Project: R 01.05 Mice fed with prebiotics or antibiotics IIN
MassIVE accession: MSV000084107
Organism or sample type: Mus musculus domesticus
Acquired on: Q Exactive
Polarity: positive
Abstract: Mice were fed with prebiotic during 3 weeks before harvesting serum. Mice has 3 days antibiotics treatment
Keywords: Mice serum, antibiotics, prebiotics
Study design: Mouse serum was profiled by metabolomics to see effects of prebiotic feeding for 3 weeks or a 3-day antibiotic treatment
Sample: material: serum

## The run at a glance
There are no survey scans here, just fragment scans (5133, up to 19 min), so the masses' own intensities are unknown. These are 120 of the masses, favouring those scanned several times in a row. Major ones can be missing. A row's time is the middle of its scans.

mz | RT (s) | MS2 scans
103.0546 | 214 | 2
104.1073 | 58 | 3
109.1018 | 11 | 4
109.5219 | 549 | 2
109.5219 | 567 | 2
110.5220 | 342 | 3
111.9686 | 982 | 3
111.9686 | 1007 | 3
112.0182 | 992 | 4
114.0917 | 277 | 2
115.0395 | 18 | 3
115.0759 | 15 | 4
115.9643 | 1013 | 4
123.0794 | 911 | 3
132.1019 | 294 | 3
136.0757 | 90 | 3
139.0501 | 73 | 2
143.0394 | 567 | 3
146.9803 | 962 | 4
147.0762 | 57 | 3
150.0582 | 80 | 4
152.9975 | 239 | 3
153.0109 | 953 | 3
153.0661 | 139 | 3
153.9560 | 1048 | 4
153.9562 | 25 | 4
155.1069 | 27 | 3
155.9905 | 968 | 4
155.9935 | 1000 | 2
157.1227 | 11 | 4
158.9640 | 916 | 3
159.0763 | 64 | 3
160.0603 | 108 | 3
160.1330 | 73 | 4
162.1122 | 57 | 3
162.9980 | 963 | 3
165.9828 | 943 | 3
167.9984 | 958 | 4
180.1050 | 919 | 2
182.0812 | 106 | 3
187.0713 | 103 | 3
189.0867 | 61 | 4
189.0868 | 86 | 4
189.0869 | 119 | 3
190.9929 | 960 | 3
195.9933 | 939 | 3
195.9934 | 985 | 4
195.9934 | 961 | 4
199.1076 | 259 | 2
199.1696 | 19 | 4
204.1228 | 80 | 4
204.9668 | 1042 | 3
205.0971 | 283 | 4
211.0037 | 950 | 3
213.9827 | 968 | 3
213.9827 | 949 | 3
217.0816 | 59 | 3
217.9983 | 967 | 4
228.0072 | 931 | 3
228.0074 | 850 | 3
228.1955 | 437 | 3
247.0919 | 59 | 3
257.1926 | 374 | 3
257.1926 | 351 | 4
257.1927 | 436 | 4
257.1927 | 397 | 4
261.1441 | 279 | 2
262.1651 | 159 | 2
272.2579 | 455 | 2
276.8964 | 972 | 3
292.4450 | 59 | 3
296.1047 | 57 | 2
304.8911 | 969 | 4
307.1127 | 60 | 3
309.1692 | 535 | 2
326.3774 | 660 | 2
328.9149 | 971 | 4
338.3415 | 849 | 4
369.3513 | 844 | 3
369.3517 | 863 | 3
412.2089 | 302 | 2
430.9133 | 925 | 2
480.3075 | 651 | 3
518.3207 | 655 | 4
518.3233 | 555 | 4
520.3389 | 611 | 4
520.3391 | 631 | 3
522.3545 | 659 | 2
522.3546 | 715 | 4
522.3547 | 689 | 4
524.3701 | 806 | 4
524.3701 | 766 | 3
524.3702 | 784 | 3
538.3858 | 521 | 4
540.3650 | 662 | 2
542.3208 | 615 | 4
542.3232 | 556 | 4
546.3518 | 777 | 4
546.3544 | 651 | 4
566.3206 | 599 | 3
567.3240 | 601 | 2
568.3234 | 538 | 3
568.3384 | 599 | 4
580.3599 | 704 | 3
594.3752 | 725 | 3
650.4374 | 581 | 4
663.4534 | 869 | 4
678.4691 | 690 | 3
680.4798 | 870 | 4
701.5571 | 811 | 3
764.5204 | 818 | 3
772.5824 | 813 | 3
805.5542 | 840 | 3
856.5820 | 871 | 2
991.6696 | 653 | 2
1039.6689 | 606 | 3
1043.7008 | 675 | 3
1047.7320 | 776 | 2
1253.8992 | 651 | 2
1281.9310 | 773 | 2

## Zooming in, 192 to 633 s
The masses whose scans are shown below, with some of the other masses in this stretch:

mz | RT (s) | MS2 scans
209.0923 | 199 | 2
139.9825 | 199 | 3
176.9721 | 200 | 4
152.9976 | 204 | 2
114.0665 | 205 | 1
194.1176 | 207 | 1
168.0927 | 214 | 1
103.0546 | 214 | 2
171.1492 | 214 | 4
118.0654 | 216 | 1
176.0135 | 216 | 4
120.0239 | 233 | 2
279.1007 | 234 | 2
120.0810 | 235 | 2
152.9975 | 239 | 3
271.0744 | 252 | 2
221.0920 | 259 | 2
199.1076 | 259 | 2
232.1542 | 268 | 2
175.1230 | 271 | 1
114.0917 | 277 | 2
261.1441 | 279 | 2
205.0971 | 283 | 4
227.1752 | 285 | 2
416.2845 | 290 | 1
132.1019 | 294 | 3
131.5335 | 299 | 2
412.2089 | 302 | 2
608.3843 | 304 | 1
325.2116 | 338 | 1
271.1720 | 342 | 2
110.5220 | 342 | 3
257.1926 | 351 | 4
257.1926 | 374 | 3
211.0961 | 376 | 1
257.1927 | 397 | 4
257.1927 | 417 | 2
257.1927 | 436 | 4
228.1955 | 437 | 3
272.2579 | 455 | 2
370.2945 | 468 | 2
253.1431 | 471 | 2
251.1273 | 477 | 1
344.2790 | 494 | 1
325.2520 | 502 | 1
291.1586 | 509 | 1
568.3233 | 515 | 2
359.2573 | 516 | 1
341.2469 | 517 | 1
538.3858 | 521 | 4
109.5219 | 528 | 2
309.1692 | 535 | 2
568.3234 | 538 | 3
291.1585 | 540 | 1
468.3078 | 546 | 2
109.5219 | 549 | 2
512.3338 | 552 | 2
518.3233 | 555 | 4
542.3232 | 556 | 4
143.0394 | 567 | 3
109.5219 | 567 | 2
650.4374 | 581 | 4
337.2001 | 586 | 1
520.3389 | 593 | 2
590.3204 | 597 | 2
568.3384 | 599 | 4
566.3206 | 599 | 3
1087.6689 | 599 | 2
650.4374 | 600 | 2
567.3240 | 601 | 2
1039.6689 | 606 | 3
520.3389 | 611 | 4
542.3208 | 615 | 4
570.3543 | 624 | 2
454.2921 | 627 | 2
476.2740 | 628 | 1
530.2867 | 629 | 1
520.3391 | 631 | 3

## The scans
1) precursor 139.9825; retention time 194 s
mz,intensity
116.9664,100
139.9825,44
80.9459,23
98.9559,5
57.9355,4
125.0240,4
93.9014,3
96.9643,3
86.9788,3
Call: Reads as inorganic or metal-containing ion.

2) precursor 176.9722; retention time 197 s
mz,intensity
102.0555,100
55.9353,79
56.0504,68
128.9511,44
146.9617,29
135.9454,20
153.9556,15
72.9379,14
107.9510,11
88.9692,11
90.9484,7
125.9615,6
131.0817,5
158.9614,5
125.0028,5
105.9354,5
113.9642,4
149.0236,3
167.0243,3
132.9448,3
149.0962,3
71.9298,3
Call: Reads as inorganic or metal-containing ion. This scan alone may not settle the call.

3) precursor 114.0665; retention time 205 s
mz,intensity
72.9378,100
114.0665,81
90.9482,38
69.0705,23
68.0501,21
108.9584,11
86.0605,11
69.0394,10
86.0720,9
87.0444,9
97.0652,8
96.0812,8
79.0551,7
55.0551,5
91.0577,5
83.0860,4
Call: Tentative composition C4H8N3O+.

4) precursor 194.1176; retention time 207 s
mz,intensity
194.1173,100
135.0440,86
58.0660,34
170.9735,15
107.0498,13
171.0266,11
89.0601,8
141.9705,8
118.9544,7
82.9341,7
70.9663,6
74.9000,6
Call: Tentatively (4-carboxyphenyl)methyl-trimethylazanium, C[N+](C)(C)Cc1ccc(C(=O)O)cc1 (C11H16NO2, [M]+).
Chance of each structure for C11H16NO2 [M]+:
- (4-carboxyphenyl)methyl-trimethylazanium, C[N+](C)(C)Cc1ccc(C(=O)O)cc1 0.54
- (3-carboxyphenyl)methyl-trimethylazanium, C[N+](C)(C)Cc1cccc(C(=O)O)c1 0.06
- other 0.40
Annotated peaks:
- 58.0660 C3H8N+ loss of C8H8O2
- 107.0498 C7H7O+ loss of C4H9NO
- 135.0440 C8H7O2+ loss of C3H9N
- 194.1173 precursor

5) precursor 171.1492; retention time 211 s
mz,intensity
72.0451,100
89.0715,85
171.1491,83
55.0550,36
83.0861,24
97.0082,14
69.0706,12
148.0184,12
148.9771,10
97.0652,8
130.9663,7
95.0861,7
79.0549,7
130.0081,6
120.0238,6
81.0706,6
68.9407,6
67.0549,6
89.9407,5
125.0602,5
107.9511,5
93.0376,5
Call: C9H19N2O+; most likely C9H18N2O as [M+H]+. No structure assigned.
Chance of each structure for C9H18N2O [M+H]+:
- 3-Cyclohexyl-1,1-dimethylurea, CN(C)C(=O)NC1CCCCC1 0.37
- other 0.63
Annotated peaks:
- 55.0550 C4H7+ loss of C5H12N2O
- 67.0549 C5H7+ loss of C4H12N2O
- 69.0706 C5H9+ loss of C4H10N2O
- 72.0451 C3H6NO+ loss of C6H13N
- 79.0549 C6H7+
- 81.0706 C6H9+ loss of C3H10N2O
- 83.0861 C6H11+ loss of C3H8N2O
- 89.0715 C3H9N2O+ loss of C6H10
- 95.0861 C7H11+ loss of C2H8N2O
- 97.0652 C6H9O+ loss of C3H10N2
- 171.1491 precursor

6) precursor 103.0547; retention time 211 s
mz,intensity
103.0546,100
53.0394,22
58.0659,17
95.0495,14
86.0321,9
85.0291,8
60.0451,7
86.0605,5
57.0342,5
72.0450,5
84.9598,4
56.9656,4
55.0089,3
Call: Tentative composition C8H7+.

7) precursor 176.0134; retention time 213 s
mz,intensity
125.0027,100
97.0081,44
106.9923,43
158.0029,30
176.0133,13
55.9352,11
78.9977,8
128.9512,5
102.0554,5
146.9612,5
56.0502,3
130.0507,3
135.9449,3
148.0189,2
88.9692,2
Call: Mass differences fit H2O to 158.0029.

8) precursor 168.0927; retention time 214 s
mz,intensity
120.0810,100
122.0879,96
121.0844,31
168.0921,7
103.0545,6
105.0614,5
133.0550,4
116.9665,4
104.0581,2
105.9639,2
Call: Mass differences fit CH2O2 to 122.0879. Low-mass fragments fit 103.0545 C8H7+.

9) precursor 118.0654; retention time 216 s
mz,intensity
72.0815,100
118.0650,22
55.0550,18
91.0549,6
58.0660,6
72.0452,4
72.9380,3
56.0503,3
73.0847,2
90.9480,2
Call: Composition C8H8N+; not identified further. Some main peaks are unassigned, so the spectrum may be mixed.

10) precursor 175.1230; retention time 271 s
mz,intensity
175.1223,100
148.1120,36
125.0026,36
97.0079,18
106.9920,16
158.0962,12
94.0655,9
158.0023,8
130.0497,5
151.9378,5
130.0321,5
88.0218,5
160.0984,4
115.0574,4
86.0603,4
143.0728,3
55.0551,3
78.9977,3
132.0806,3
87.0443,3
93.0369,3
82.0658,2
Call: Composition C11H15N2+; not identified further. May be an in-source fragment.

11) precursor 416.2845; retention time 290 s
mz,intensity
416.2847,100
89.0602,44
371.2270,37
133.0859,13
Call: C18H42NO9+; most likely C18H38O9 as [M+NH4]+. No structure assigned. Likely class: Organooxygen compounds. This scan alone may not settle the call.
Chance of each structure for C18H38O9 [M+NH4]+:
- 3,6,9,12,15,18,21,24-octaoxahexacosan-1-ol, CCOCCOCCOCCOCCOCCOCCOCCOCCO 0.30
- other 0.70
Annotated peaks:
- 89.0602 C4H9O2+
- 133.0859 C6H13O3+
- 371.2270 C16H35O9+ loss of C2H7N
- 416.2847 precursor

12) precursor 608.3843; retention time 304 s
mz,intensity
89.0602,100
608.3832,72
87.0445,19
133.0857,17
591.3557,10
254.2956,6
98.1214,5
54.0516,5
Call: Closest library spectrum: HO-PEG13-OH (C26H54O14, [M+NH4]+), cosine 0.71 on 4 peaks; too weak to name it. Low-mass fragments fit 89.0602 C4H9O2+, 87.0445 C4H7O2+.

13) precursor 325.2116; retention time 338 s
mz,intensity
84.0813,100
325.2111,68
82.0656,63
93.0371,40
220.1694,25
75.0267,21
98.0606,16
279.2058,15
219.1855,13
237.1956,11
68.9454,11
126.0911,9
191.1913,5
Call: Low-mass fragments fit 98.0606 C5H8NO+, 84.0813 C5H10N+, 82.0656 C5H8N+.

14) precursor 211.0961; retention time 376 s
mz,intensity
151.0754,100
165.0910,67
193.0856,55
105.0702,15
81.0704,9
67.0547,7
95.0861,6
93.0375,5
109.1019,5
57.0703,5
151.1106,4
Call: [M+H]+ of C11H14O4; a weak lead is 3-(3,5-dimethoxyphenyl)propanoic acid, COc1cc(CCC(=O)O)cc(OC)c1 or something close to it. Likely class: Phenylpropanoic acids.
Chance of each structure for C11H14O4 [M+H]+:
- 3-(3,5-dimethoxyphenyl)propanoic acid, COc1cc(CCC(=O)O)cc(OC)c1 0.38
- other 0.62
Annotated peaks:
- 57.0703 C4H9+ loss of C7H6O4
- 67.0547 C5H7+ loss of C6H8O4
- 81.0704 C6H9+ loss of C5H6O4
- 95.0861 C7H11+ loss of C4H4O4
- 105.0702 C8H9+ loss of C3H6O4
- 109.1019 C8H13+ loss of C3H2O4
- 151.0754 C9H11O2+ loss of C2H4O2
- 165.0910 C10H13O2+ loss of CH2O2
- 193.0856 C11H13O3+ loss of H2O

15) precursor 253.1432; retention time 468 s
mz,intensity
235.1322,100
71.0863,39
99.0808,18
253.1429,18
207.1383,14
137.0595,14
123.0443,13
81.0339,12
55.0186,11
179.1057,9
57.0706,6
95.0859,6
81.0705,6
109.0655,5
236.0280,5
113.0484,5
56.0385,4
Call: C14H21O4+; most likely C14H20O4 as [M+H]+. No structure assigned.
Annotated peaks:
- 55.0186 C3H3O+ loss of C11H18O3
- 57.0706 C4H9+ loss of C10H12O4
- 71.0863 C5H11+ loss of C9H10O4
- 81.0339 C5H5O+ loss of C9H16O3
- 81.0705 C6H9+ loss of C8H12O4
- 95.0859 C7H11+ loss of C7H10O4
- 99.0808 C6H11O+ loss of C8H10O3
- 109.0655 C7H9O+ loss of C7H12O3
- 123.0443 C7H7O2+ loss of C7H14O2
- 137.0595 C8H9O2+ loss of C6H12O2
- 207.1383 C13H19O2+ loss of CH2O2
- 253.1429 precursor

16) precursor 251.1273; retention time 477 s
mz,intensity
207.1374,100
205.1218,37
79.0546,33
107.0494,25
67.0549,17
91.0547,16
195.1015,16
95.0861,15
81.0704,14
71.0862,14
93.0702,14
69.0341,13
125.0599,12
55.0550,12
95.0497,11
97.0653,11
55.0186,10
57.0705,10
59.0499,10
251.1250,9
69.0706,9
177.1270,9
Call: Composition C14H19O4+; not identified further.
Annotated peaks:
- 55.0186 C3H3O+ loss of C11H16O3
- 55.0550 C4H7+ loss of C10H12O4
- 57.0705 C4H9+ loss of C10H10O4
- 59.0499 C3H7O+ loss of C11H12O3
- 67.0549 C5H7+ loss of C9H12O4
- 69.0341 C4H5O+ loss of C10H14O3
- 69.0706 C5H9+ loss of C9H10O4
- 71.0862 C5H11+ loss of C9H8O4
- 79.0546 C6H7+ loss of C8H12O4
- 81.0704 C6H9+ loss of C8H10O4
- 91.0547 C7H7+ loss of C7H12O4
- 93.0702 C7H9+ loss of C7H10O4
- 95.0497 C6H7O+ loss of C8H12O3
- 95.0861 C7H11+ loss of C7H8O4
- 97.0653 C6H9O+ loss of C8H10O3
- 107.0494 C7H7O+ loss of C7H12O3
- 125.0599 C7H9O2+ loss of C7H10O2
- 177.1270 C12H17O+ loss of C2H2O3
- 195.1015 C11H15O3+ loss of C3H4O

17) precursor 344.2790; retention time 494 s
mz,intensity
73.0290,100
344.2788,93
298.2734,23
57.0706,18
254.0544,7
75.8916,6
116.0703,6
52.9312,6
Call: Tentative composition C19H38NO4+.
Annotated peaks:
- 57.0706 C4H9+
- 73.0290 C3H5O2+
- 116.0703 C5H10NO2+
- 344.2788 precursor

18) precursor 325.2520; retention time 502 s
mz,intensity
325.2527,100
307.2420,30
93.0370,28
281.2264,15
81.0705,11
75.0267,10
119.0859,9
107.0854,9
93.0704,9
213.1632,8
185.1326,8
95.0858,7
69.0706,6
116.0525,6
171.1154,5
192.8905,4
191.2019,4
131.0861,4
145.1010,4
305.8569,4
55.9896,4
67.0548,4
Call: Tentative composition C23H33O+.
Annotated peaks:
- 67.0548 C5H7+
- 69.0706 C5H9+
- 81.0705 C6H9+
- 93.0704 C7H9+
- 95.0858 C7H11+
- 107.0854 C8H11+
- 119.0859 C9H11+
- 131.0861 C10H11+ loss of C13H22O
- 145.1010 C11H13+ loss of C12H20O
- 185.1326 C14H17+ loss of C9H16O
- 281.2264 C21H29+ loss of C2H4O
- 307.2420 C23H31+ loss of H2O
- 325.2527 precursor

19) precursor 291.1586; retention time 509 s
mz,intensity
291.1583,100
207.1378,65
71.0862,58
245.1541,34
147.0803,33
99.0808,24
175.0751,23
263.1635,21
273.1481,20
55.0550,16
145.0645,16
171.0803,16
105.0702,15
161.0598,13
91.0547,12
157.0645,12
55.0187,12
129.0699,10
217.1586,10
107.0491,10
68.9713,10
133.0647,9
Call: Composition C17H23O4+; not identified further.
Annotated peaks:
- 55.0187 C3H3O+
- 55.0550 C4H7+
- 71.0862 C5H11+
- 91.0547 C7H7+
- 99.0808 C6H11O+ loss of C11H12O3
- 105.0702 C8H9+ loss of C9H14O4
- 107.0491 C7H7O+ loss of C10H16O3
- 129.0699 C10H9+ loss of C7H14O4
- 133.0647 C9H9O+ loss of C8H14O3
- 145.0645 C10H9O+ loss of C7H14O3
- 147.0803 C10H11O+ loss of C7H12O3
- 157.0645 C11H9O+ loss of C6H14O3
- 161.0598 C10H9O2+ loss of C7H14O2
- 171.0803 C12H11O+ loss of C5H12O3
- 175.0751 C11H11O2+ loss of C6H12O2
- 207.1378 C13H19O2+ loss of C4H4O2
- 217.1586 C15H21O+ loss of C2H2O3
- 245.1541 C16H21O2+ loss of CH2O2
- 273.1481 C17H21O3+ loss of H2O
- 291.1583 precursor

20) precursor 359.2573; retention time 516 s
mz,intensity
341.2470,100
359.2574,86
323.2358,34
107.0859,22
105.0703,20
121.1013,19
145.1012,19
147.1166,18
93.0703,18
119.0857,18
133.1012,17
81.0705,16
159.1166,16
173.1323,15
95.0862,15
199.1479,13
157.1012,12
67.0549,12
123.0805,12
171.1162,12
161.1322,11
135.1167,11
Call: Composition C23H35O3+; not identified further.
Chance of each structure for C23H34O3 [M+H]+:
- CC12CCC(O)CC1CCC1C2CCC23CC4COC4C(=O)C2CCC13 0.11
- CC12CCCCC1CCC1C2CC2OCC23C(C2COC(=O)C2)CCC13 0.05
- other 0.84
Annotated peaks:
- 67.0549 C5H7+
- 81.0705 C6H9+
- 93.0703 C7H9+
- 95.0862 C7H11+
- 105.0703 C8H9+
- 107.0859 C8H11+
- 119.0857 C9H11+
- 121.1013 C9H13+
- 123.0805 C8H11O+
- 133.1012 C10H13+
- 135.1167 C10H15+
- 145.1012 C11H13+
- 147.1166 C11H15+
- 157.1012 C12H13+
- 159.1166 C12H15+
- 161.1322 C12H17+ loss of C11H18O3
- 173.1323 C13H17+ loss of C10H18O3
- 199.1479 C15H19+ loss of C8H16O3
- 341.2470 C23H33O2+ loss of H2O
- 359.2574 precursor

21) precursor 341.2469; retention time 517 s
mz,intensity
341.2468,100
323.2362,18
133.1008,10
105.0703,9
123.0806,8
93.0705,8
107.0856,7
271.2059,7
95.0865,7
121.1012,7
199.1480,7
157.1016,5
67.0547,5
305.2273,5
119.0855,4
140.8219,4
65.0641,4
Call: Composition C23H33O2+; not identified further.
Chance of each structure:
- C#CC1(C(C)=O)CCC2C3CCC4CC(=O)CCC4(C)C3CCC21C as [M+H]+ 0.21
- CC1CC(=O)CC2CCC3C(CCC4(C)C3CCC4(O)C#CCO)C12C as [M+H-H2O]+ 0.04
- Dimethisterone, CC#CC1(O)CCC2C3CC(C)C4=CC(=O)CCC4(C)C3CCC21C as [M+H]+ 0.04
- C#CC1(O)CCC2(C)C(CCC3C2CCC2(C)C3CCC2(O)C#C)C1 as [M+H]+ 0.03
- other 0.68
Annotated peaks:
- 67.0547 C5H7+
- 93.0705 C7H9+
- 95.0865 C7H11+
- 105.0703 C8H9+
- 107.0856 C8H11+
- 119.0855 C9H11+
- 121.1012 C9H13+
- 123.0806 C8H11O+
- 133.1008 C10H13+
- 157.1016 C12H13+ loss of C11H20O2
- 199.1480 C15H19+ loss of C8H14O2
- 271.2059 C19H27O+ loss of C4H6O
- 305.2273 C23H29+ loss of 2 H2O
- 341.2468 precursor

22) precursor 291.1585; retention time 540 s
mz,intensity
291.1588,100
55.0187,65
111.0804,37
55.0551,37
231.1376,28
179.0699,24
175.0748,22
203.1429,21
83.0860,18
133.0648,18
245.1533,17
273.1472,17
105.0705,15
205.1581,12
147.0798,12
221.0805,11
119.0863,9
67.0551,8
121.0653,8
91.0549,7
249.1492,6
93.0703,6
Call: Composition C17H23O4+; not identified further.
Annotated peaks:
- 55.0187 C3H3O+
- 55.0551 C4H7+
- 67.0551 C5H7+
- 83.0860 C6H11+
- 91.0549 C7H7+
- 93.0703 C7H9+ loss of C10H14O4
- 105.0705 C8H9+ loss of C9H14O4
- 111.0804 C7H11O+ loss of C10H12O3
- 119.0863 C9H11+ loss of C8H12O4
- 121.0653 C8H9O+ loss of C9H14O3
- 133.0648 C9H9O+ loss of C8H14O3
- 179.0699 C10H11O3+ loss of C7H12O
- 203.1429 C14H19O+ loss of C3H4O3
- 221.0805 C12H13O4+ loss of C5H10
- 231.1376 C15H19O2+ loss of C2H4O2
- 245.1533 C16H21O2+ loss of CH2O2
- 249.1492 C15H21O3+ loss of C2H2O
- 291.1588 precursor

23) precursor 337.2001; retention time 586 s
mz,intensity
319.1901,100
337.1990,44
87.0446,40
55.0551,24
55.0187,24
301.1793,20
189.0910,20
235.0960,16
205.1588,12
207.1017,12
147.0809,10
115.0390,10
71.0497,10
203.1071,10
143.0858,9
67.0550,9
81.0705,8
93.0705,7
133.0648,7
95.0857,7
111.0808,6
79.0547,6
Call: Composition C19H29O5+; not identified further.
Annotated peaks:
- 55.0187 C3H3O+
- 55.0551 C4H7+
- 67.0550 C5H7+
- 71.0497 C4H7O+
- 79.0547 C6H7+
- 81.0705 C6H9+
- 87.0446 C4H7O2+
- 93.0705 C7H9+
- 95.0857 C7H11+
- 111.0808 C7H11O+
- 115.0390 C5H7O3+
- 133.0648 C9H9O+
- 143.0858 C11H11+ loss of C8H18O5
- 147.0809 C10H11O+ loss of C9H18O4
- 189.0910 C12H13O2+ loss of C7H16O3
- 203.1071 C13H15O2+ loss of C6H14O3
- 205.1588 C14H21O+ loss of C5H8O4
- 207.1017 C12H15O3+ loss of C7H14O2
- 301.1793 C19H25O3+ loss of 2 H2O
- 319.1901 C19H27O4+ loss of H2O
- 337.1990 precursor

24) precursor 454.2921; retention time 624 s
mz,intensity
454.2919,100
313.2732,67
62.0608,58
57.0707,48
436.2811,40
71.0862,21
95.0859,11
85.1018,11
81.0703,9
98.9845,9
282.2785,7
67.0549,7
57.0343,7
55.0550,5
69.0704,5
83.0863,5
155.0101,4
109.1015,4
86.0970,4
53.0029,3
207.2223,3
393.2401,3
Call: Fragments are those of a lysophosphatidylethanolamine. Mass fits LPE 16:0, C21H44NO7P, as [M+H]+. Branching and the place of the chain on the backbone are not determined.
Annotated peaks:
- 53.0029 C3HO+
- 55.0550 C4H7+
- 57.0343 C3H5O+
- 57.0707 C4H9+
- 62.0608 C2H8NO+
- 67.0549 C5H7+
- 69.0704 C5H9+
- 71.0862 C5H11+
- 81.0703 C6H9+
- 83.0863 C6H11+
- 85.1018 C6H13+
- 95.0859 C7H11+
- 98.9845 H4O4P+
- 109.1015 C8H13+
- 155.0101 C3H8O5P+
- 313.2732 C19H37O3+ loss of C2H8NO4P
- 393.2401 C19H38O6P+ loss of C2H7NO
- 454.2919 precursor

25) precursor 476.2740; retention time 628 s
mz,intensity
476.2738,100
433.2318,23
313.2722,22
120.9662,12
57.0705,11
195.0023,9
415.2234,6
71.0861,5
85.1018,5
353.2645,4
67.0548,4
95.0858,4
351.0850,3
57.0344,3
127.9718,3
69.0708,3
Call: Appears at about the same time as scan 24, and the two masses fit one molecule, C21H44NO7P, as [M+H]+ there and [M+Na]+ here. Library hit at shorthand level: LPE 16:0 | C21H44NO7P | [M+Na]+.
Annotated peaks:
- 57.0344 C3H5O+
- 57.0705 C4H9+
- 67.0548 C5H7+
- 69.0708 C5H9+
- 71.0861 C5H11+
- 85.1018 C6H13+
- 95.0858 C7H11+
- 415.2234 C19H37NaO6P+ loss of C2H7NO
- 433.2318 C19H39NaO7P+ loss of C2H5N
- 476.2738 precursor

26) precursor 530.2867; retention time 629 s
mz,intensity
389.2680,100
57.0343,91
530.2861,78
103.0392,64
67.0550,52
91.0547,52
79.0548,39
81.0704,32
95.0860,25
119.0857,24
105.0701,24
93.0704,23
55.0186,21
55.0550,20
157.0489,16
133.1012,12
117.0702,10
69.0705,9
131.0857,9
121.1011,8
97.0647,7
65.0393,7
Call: Composition C26H45NO8P+; not identified further.
Annotated peaks:
- 55.0186 C3H3O+
- 55.0550 C4H7+
- 57.0343 C3H5O+
- 65.0393 C5H5+
- 67.0550 C5H7+
- 69.0705 C5H9+
- 79.0548 C6H7+
- 81.0704 C6H9+
- 91.0547 C7H7+
- 93.0704 C7H9+
- 95.0860 C7H11+
- 97.0647 C6H9O+
- 103.0392 C4H7O3+
- 105.0701 C8H9+
- 117.0702 C9H9+
- 119.0857 C9H11+
- 121.1011 C9H13+
- 131.0857 C10H11+
- 133.1012 C10H13+
- 389.2680 C24H37O4+ loss of C2H8NO4P
- 530.2861 precursor

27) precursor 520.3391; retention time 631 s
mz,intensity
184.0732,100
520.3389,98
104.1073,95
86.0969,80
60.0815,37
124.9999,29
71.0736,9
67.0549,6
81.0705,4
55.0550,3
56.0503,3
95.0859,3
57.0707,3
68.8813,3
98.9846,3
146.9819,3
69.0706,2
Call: Composition C26H51NO7P+; not identified further.
Annotated peaks:
- 60.0815 C3H10N+
- 67.0549 C5H7+
- 81.0705 C6H9+
- 86.0969 C5H12N+
- 104.1073 C5H14NO+
- 124.9999 C2H6O4P+
- 184.0732 C5H15NO4P+
- 520.3389 precursor

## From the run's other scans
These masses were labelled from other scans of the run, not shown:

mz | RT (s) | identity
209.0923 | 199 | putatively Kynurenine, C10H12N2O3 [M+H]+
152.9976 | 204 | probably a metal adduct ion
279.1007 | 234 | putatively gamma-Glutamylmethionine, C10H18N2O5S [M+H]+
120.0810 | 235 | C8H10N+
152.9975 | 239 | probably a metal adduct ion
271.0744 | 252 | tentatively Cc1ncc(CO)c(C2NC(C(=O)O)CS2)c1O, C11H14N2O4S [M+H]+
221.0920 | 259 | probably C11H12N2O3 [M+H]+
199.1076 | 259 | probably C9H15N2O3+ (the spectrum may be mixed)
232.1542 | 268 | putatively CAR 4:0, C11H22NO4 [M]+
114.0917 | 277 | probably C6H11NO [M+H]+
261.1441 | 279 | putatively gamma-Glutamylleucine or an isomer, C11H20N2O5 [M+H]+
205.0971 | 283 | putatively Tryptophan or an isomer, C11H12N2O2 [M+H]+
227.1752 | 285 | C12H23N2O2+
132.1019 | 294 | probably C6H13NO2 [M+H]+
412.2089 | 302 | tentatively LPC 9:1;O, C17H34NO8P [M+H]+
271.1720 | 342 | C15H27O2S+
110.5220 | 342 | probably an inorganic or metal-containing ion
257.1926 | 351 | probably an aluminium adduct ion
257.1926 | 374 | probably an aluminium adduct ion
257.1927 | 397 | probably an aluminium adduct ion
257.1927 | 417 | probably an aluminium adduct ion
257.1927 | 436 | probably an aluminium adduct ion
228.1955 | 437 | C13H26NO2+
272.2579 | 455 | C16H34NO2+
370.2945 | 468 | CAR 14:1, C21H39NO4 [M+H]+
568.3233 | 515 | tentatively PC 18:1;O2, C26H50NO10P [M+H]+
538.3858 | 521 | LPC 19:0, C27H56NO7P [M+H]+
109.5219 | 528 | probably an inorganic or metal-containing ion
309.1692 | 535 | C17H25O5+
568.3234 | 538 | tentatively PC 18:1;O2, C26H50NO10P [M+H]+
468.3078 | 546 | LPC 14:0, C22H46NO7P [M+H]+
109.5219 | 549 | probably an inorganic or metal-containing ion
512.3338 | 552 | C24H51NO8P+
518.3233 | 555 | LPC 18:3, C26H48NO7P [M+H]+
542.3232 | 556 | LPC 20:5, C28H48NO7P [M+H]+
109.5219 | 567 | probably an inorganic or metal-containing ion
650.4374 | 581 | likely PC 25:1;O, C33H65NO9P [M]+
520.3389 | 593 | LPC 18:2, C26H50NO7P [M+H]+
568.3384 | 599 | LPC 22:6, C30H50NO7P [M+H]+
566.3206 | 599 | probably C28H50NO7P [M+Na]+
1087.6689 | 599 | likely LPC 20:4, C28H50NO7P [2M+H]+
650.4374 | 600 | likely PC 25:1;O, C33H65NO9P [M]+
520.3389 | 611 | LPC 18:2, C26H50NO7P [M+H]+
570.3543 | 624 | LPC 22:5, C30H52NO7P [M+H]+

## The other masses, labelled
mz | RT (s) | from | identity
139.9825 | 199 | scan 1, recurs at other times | probably an inorganic or metal-containing ion (perhaps background, or a peak's tail)
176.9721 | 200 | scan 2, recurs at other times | probably an inorganic or metal-containing ion (perhaps background, or a peak's tail)
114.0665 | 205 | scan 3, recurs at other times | tentatively C4H8N3O+ (perhaps background, or a peak's tail)
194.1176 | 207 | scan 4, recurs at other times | tentatively (4-carboxyphenyl)methyl-trimethylazanium, C11H16NO2 [M]+, usually a lab contaminant (perhaps background, or a peak's tail)
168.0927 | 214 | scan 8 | unknown
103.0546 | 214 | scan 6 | tentatively C8H7+
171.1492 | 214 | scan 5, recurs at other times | probably C9H18N2O [M+H]+ (perhaps background, or a peak's tail)
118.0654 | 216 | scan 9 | probably C8H8N+ (the spectrum may be mixed)
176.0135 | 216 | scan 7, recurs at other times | unknown (perhaps background, or a peak's tail)
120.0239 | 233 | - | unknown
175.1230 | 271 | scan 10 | probably C11H15N2+
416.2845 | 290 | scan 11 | probably C18H38O9 [M+NH4]+
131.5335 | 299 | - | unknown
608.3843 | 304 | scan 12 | unknown
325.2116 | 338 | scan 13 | unknown
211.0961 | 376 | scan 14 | tentatively 3-(3,5-dimethoxyphenyl)propanoic acid or an isomer, C11H14O4 [M+H]+
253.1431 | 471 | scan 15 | probably C14H20O4 [M+H]+
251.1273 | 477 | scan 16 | C14H19O4+
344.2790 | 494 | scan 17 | tentatively C19H38NO4+
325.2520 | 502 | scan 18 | tentatively C23H33O+
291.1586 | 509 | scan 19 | C17H23O4+
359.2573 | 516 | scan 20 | C23H35O3+
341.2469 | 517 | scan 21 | C23H33O2+
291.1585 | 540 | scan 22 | C17H23O4+
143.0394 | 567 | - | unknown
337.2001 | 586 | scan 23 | C19H29O5+
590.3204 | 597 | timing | probably [M+Na]+ of the molecule that gives 568.3384 (LPC 22:6)
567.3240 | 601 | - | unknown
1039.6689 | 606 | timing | probably [2M+H]+ of the molecule that gives 520.3389 (LPC 18:2)
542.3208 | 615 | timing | probably [M+Na]+ of the molecule that gives 520.3389 (LPC 18:2)
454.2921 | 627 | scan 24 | LPE 16:0, C21H44NO7P [M+H]+
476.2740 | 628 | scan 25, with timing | probably [M+Na]+ of the molecule that gives 454.2921 (LPE 16:0)
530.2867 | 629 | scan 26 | C26H45NO8P+
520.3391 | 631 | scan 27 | C26H51NO7P+

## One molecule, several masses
- At 599 s, 2 masses probably come from one molecule, LPC 22:6 (C30H50NO7P): 568.3384 [M+H]+ and 590.3204 [M+Na]+.
- At 611 s, 3 masses probably come from one molecule, LPC 18:2 (C26H50NO7P): 520.3389 [M+H]+, 542.3208 [M+Na]+ and 1039.6689 [2M+H]+.
- At 627 s, 2 masses probably come from one molecule, LPE 16:0 (C21H44NO7P): 454.2921 [M+H]+ and 476.2740 [M+Na]+.